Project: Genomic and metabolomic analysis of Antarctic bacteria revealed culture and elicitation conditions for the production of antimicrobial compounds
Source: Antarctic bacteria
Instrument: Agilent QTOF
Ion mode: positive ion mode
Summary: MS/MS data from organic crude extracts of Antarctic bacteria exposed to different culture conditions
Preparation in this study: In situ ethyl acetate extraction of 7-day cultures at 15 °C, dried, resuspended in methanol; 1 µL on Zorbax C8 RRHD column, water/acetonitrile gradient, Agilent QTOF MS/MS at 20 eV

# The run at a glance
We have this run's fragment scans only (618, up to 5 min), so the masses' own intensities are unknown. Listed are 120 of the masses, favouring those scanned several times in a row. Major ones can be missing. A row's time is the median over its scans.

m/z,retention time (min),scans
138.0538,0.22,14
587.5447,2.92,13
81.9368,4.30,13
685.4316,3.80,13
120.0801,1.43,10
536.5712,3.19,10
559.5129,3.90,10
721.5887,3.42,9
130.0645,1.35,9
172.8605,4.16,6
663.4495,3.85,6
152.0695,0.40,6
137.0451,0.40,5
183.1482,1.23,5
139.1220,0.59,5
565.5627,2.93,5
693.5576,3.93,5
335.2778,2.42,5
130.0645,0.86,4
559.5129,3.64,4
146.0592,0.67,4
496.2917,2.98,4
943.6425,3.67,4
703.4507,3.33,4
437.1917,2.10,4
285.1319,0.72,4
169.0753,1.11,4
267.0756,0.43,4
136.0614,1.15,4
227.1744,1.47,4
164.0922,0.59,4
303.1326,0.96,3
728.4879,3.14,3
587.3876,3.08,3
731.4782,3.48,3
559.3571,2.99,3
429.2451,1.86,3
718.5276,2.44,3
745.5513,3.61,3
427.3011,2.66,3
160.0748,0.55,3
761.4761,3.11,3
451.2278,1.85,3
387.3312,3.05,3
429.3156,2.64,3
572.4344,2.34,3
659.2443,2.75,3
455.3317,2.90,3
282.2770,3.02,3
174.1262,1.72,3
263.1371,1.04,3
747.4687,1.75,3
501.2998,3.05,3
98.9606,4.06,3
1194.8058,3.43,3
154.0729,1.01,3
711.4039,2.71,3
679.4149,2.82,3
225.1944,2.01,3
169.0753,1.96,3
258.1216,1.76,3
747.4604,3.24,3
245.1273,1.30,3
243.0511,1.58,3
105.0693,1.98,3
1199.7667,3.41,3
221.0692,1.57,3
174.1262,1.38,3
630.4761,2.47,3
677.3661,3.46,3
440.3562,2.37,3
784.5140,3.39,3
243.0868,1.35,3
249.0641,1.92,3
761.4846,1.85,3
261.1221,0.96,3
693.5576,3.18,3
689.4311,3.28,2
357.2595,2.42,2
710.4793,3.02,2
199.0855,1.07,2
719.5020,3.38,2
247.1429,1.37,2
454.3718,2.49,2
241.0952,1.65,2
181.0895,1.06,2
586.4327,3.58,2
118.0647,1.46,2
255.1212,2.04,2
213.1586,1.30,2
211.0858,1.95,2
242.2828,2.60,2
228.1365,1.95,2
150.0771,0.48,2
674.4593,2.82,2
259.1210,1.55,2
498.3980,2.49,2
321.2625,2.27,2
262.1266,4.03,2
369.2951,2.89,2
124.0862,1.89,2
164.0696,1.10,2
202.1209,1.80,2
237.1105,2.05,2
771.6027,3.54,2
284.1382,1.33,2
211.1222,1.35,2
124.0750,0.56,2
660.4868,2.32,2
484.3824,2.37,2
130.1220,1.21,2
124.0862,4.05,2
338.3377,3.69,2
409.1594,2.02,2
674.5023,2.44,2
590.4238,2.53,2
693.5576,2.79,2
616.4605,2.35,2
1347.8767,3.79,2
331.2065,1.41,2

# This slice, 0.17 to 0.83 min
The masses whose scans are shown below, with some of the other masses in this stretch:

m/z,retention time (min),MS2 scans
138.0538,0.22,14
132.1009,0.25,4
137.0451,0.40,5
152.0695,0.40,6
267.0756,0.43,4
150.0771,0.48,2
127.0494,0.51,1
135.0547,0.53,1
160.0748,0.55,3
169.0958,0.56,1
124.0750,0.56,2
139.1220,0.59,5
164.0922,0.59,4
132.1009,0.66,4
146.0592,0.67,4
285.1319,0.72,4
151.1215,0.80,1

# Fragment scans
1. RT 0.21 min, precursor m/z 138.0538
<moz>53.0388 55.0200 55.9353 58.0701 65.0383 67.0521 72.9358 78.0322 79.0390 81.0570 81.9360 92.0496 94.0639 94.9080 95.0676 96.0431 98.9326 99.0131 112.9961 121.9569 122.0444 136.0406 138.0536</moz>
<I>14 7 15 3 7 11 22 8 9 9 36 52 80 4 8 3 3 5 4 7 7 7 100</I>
Ion formula C7H8NO2+; adduct and structure open. Class: Pyridines and derivatives.
Peak assignments:
- 53.0388 C4H5+
- 65.0383 C5H5+
- 78.0322 C5H4N+
- 92.0496 C6H6N+
- 94.0639 C6H8N+
- 138.0536 C7H8NO2+ precursor

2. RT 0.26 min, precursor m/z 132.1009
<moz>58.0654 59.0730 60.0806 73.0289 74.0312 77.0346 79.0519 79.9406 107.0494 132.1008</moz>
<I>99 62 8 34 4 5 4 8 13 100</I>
Ion C6H14NO2+, likely [M+H]+ of C6H13NO2; structure open.
Peak assignments:
- 58.0654 C3H8N+
- 60.0806 C3H10N+
- 73.0289 C3H5O2+
- 132.1008 C6H14NO2+ precursor
Candidates for C6H13NO2 [M+H]+, with the chance of each:
- Beta-alanine betaine, C[N+](C)(C)CCC(=O)[O-], p=56%
- something else, p=44%

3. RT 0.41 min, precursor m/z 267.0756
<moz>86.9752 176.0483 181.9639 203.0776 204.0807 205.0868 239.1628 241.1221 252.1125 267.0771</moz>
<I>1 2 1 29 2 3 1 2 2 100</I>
Ion formula probably C10H16N2NaO3S+. This scan alone may not settle the call.
Peak assignments:
- 176.0483 C8H11NNaS+
- 203.0776 C9H12N2NaO2+
- 267.0771 C10H16N2NaO3S+ precursor
Candidates for C10H16N2O3S [M+Na]+, with the chance of each:
- Cyclo(L-Pro-OMet), C[S+]([O-])CCC1NC(=O)C2CCCN2C1=O, p=26%
- something else, p=74%

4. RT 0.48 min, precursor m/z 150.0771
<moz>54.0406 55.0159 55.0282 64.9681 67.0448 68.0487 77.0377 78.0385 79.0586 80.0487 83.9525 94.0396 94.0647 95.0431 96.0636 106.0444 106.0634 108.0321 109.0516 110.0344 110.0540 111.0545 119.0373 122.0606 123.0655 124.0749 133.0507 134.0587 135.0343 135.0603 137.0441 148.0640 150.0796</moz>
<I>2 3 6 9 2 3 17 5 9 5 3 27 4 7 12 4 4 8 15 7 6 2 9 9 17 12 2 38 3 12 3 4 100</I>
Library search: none. Formula candidates: C6H8N5+, score 0.69. Top candidate: [M+H]+ of C6H7N5. If C6H8N5+: assigned product ions: 133.0507 C6H5N4+, 123.0655 C5H7N4+, 109.0516 C4H5N4+, 94.0396 C4H4N3+, 68.0487 C4H6N+, 55.0282 C2H3N2+. Mass differences fit HCN to 123.0655.

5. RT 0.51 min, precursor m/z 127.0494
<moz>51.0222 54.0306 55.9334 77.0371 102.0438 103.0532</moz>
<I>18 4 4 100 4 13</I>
Ion formula probably C5H7N2O2+. This scan alone may not settle the call. Much of the strong signal is not assigned to this ion.

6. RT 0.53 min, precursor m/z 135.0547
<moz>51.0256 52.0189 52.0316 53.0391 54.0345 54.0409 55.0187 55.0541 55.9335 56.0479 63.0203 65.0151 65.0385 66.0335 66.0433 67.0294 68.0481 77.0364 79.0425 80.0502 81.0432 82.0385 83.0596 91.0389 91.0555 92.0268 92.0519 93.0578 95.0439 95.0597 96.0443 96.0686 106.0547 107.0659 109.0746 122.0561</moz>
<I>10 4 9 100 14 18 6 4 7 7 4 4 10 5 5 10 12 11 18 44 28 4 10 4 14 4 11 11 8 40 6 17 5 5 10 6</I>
Ion C7H7N2O+, likely [M+H]+ of C7H6N2O; structure open.
Peak assignments:
- 53.0391 C4H5+
- 54.0345 C3H4N+
- 55.0187 C3H3O+
- 65.0385 C5H5+
- 66.0335 C4H4N+
- 67.0294 C3H3N2+
- 68.0481 C4H6N+
- 80.0502 C5H6N+
- 81.0432 C4H5N2+
- 96.0443 C5H6NO+

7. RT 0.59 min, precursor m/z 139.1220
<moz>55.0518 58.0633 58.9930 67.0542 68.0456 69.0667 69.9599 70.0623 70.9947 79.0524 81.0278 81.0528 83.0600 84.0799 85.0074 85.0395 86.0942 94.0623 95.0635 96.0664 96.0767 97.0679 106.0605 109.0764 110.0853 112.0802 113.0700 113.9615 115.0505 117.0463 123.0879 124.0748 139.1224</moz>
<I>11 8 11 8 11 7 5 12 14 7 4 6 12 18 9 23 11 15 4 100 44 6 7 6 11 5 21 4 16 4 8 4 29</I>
Ion C8H15N2+, likely [M+H]+ of C8H14N2; structure open. Much of the strong signal is not assigned to this ion.

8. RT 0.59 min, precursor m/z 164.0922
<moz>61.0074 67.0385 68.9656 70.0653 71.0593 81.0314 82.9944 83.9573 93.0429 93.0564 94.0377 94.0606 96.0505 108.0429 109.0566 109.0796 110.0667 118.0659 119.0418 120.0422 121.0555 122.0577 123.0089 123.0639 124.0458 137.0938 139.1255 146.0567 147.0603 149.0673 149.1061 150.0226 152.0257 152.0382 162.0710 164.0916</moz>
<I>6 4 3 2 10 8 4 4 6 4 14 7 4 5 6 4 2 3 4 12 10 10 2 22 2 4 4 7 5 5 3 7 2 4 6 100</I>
Ion formula probably C7H10N5+.

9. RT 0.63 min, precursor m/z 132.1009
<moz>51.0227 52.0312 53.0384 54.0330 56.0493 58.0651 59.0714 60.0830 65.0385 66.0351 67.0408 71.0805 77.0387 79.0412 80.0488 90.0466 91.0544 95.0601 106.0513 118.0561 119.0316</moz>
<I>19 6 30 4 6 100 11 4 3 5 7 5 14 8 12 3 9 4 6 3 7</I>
Ion C6H14NO2+, likely [M+H]+ of C6H13NO2; structure open.
Peak assignments:
- 51.0227 C4H3+
- 53.0384 C4H5+
- 56.0493 C3H6N+
- 58.0651 C3H8N+
- 66.0351 C4H4N+
- 80.0488 C5H6N+
Candidates for C6H13NO2 [M+H]+, with the chance of each:
- Alanine betaine, CC(C(=O)[O-])[N+](C)(C)C, p=10%
- something else, p=90%

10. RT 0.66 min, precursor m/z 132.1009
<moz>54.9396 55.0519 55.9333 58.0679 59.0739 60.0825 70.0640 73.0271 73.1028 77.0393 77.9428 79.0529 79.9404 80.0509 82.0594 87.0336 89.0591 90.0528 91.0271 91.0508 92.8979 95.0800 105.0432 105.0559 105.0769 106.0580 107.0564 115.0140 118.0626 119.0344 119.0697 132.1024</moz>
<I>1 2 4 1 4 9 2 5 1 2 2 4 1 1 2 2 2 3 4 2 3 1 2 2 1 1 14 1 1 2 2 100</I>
Ion formula probably C6H14NO2+.

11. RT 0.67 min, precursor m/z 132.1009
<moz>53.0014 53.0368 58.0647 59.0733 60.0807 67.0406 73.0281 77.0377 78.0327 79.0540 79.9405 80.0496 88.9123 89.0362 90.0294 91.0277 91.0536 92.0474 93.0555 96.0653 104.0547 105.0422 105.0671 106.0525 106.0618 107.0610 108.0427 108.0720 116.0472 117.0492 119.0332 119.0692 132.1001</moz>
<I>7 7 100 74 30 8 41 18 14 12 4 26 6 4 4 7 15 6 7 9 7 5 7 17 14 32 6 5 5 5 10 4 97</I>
Ion C6H14NO2+, likely [M+H]+ of C6H13NO2; structure open.
Peak assignments:
- 53.0014 C3HO+
- 53.0368 C4H5+
- 58.0647 C3H8N+
- 60.0807 C3H10N+
- 73.0281 C3H5O2+
- 79.0540 C6H7+
- 80.0496 C5H6N+
- 132.1001 C6H14NO2+ precursor

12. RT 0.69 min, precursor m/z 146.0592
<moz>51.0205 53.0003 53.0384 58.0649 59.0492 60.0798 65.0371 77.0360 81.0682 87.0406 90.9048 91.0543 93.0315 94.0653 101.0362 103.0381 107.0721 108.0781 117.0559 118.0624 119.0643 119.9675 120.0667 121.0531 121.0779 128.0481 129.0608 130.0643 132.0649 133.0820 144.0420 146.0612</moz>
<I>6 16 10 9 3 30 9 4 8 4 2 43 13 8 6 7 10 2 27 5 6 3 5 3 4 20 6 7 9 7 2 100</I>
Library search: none. No confident formula. Mass differences fit H2O to 128.0481. Small ions: 94.0653 C6H8N+, 91.0543 C7H7+, 58.0649 C3H8N+.

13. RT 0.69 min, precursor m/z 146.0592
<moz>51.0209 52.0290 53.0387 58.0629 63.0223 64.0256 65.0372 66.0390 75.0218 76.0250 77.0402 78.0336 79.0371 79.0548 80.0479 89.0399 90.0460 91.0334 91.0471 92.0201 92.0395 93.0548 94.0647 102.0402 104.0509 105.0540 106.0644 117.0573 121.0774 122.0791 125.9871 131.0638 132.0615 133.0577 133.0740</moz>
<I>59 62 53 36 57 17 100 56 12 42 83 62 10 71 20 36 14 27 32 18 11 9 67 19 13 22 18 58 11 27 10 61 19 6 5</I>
Ion formula probably C9H8NO+.

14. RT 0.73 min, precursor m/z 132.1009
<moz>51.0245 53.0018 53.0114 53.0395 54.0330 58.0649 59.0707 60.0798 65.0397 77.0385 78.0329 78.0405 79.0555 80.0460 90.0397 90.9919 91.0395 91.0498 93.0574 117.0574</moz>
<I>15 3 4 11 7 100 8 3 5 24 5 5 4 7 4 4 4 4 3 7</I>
Ion formula C6H14NO2+; adduct and structure open. This scan alone may not settle the call.
Peak assignments:
- 53.0395 C4H5+
- 54.0330 C3H4N+
- 58.0649 C3H8N+
- 65.0397 C5H5+
- 79.0555 C6H7+

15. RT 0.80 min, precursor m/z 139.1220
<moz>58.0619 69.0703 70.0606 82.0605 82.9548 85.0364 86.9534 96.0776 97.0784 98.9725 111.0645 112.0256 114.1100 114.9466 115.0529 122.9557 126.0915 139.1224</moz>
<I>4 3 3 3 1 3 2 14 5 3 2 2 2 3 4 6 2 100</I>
Ion formula probably C8H15N2+. Another ion of the same compound would help confirm this.

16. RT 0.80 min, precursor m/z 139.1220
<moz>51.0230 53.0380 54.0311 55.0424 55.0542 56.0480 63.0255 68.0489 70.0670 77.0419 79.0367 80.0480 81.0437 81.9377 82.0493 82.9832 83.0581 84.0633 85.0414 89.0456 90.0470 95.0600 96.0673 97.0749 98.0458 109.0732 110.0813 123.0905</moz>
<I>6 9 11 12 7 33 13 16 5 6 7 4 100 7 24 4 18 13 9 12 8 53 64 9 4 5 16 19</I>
Ion C8H15N2+, likely [M+H]+ of C8H14N2; structure open. Class: Azoles.
Peak assignments:
- 51.0230 C4H3+
- 53.0380 C4H5+
- 55.0542 C4H7+
- 56.0480 C3H6N+
- 68.0489 C4H6N+
- 80.0480 C5H6N+
- 81.0437 C4H5N2+
- 95.0600 C5H7N2+
- 97.0749 C5H9N2+
- 123.0905 C7H11N2+
Candidates, with the chance of each:
- 1-methyl-5-(2-methylpropyl)imidazole, CC(C)Cc1cncn1C as [M+H]+, p=10%
- C4mim, CCCCn1cc[n+](C)c1 as [M]+, p=8%
- something else, p=82%

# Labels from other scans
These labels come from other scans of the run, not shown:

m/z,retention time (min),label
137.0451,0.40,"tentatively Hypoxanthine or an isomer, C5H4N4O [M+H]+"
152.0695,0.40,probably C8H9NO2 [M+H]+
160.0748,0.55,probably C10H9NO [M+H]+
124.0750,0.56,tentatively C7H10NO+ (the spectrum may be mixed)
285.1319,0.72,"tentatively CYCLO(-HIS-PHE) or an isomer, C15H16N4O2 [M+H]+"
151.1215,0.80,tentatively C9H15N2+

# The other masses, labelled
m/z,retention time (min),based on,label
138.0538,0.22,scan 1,C7H8NO2+
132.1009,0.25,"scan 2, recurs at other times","probably C6H13NO2 [M+H]+ (perhaps background, or a peak's tail)"
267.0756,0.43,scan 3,tentatively C10H16N2NaO3S+
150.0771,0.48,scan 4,not assigned
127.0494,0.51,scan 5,tentatively C5H7N2O2+ (the spectrum may be mixed)
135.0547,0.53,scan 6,probably C7H6N2O [M+H]+
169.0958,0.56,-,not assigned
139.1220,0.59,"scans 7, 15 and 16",probably C8H14N2 [M+H]+ (the spectrum may be mixed)
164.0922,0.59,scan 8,tentatively C7H10N5+
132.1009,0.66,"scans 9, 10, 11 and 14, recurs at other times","probably C6H13NO2 [M+H]+ (perhaps background, or a peak's tail)"
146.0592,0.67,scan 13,tentatively C9H8NO+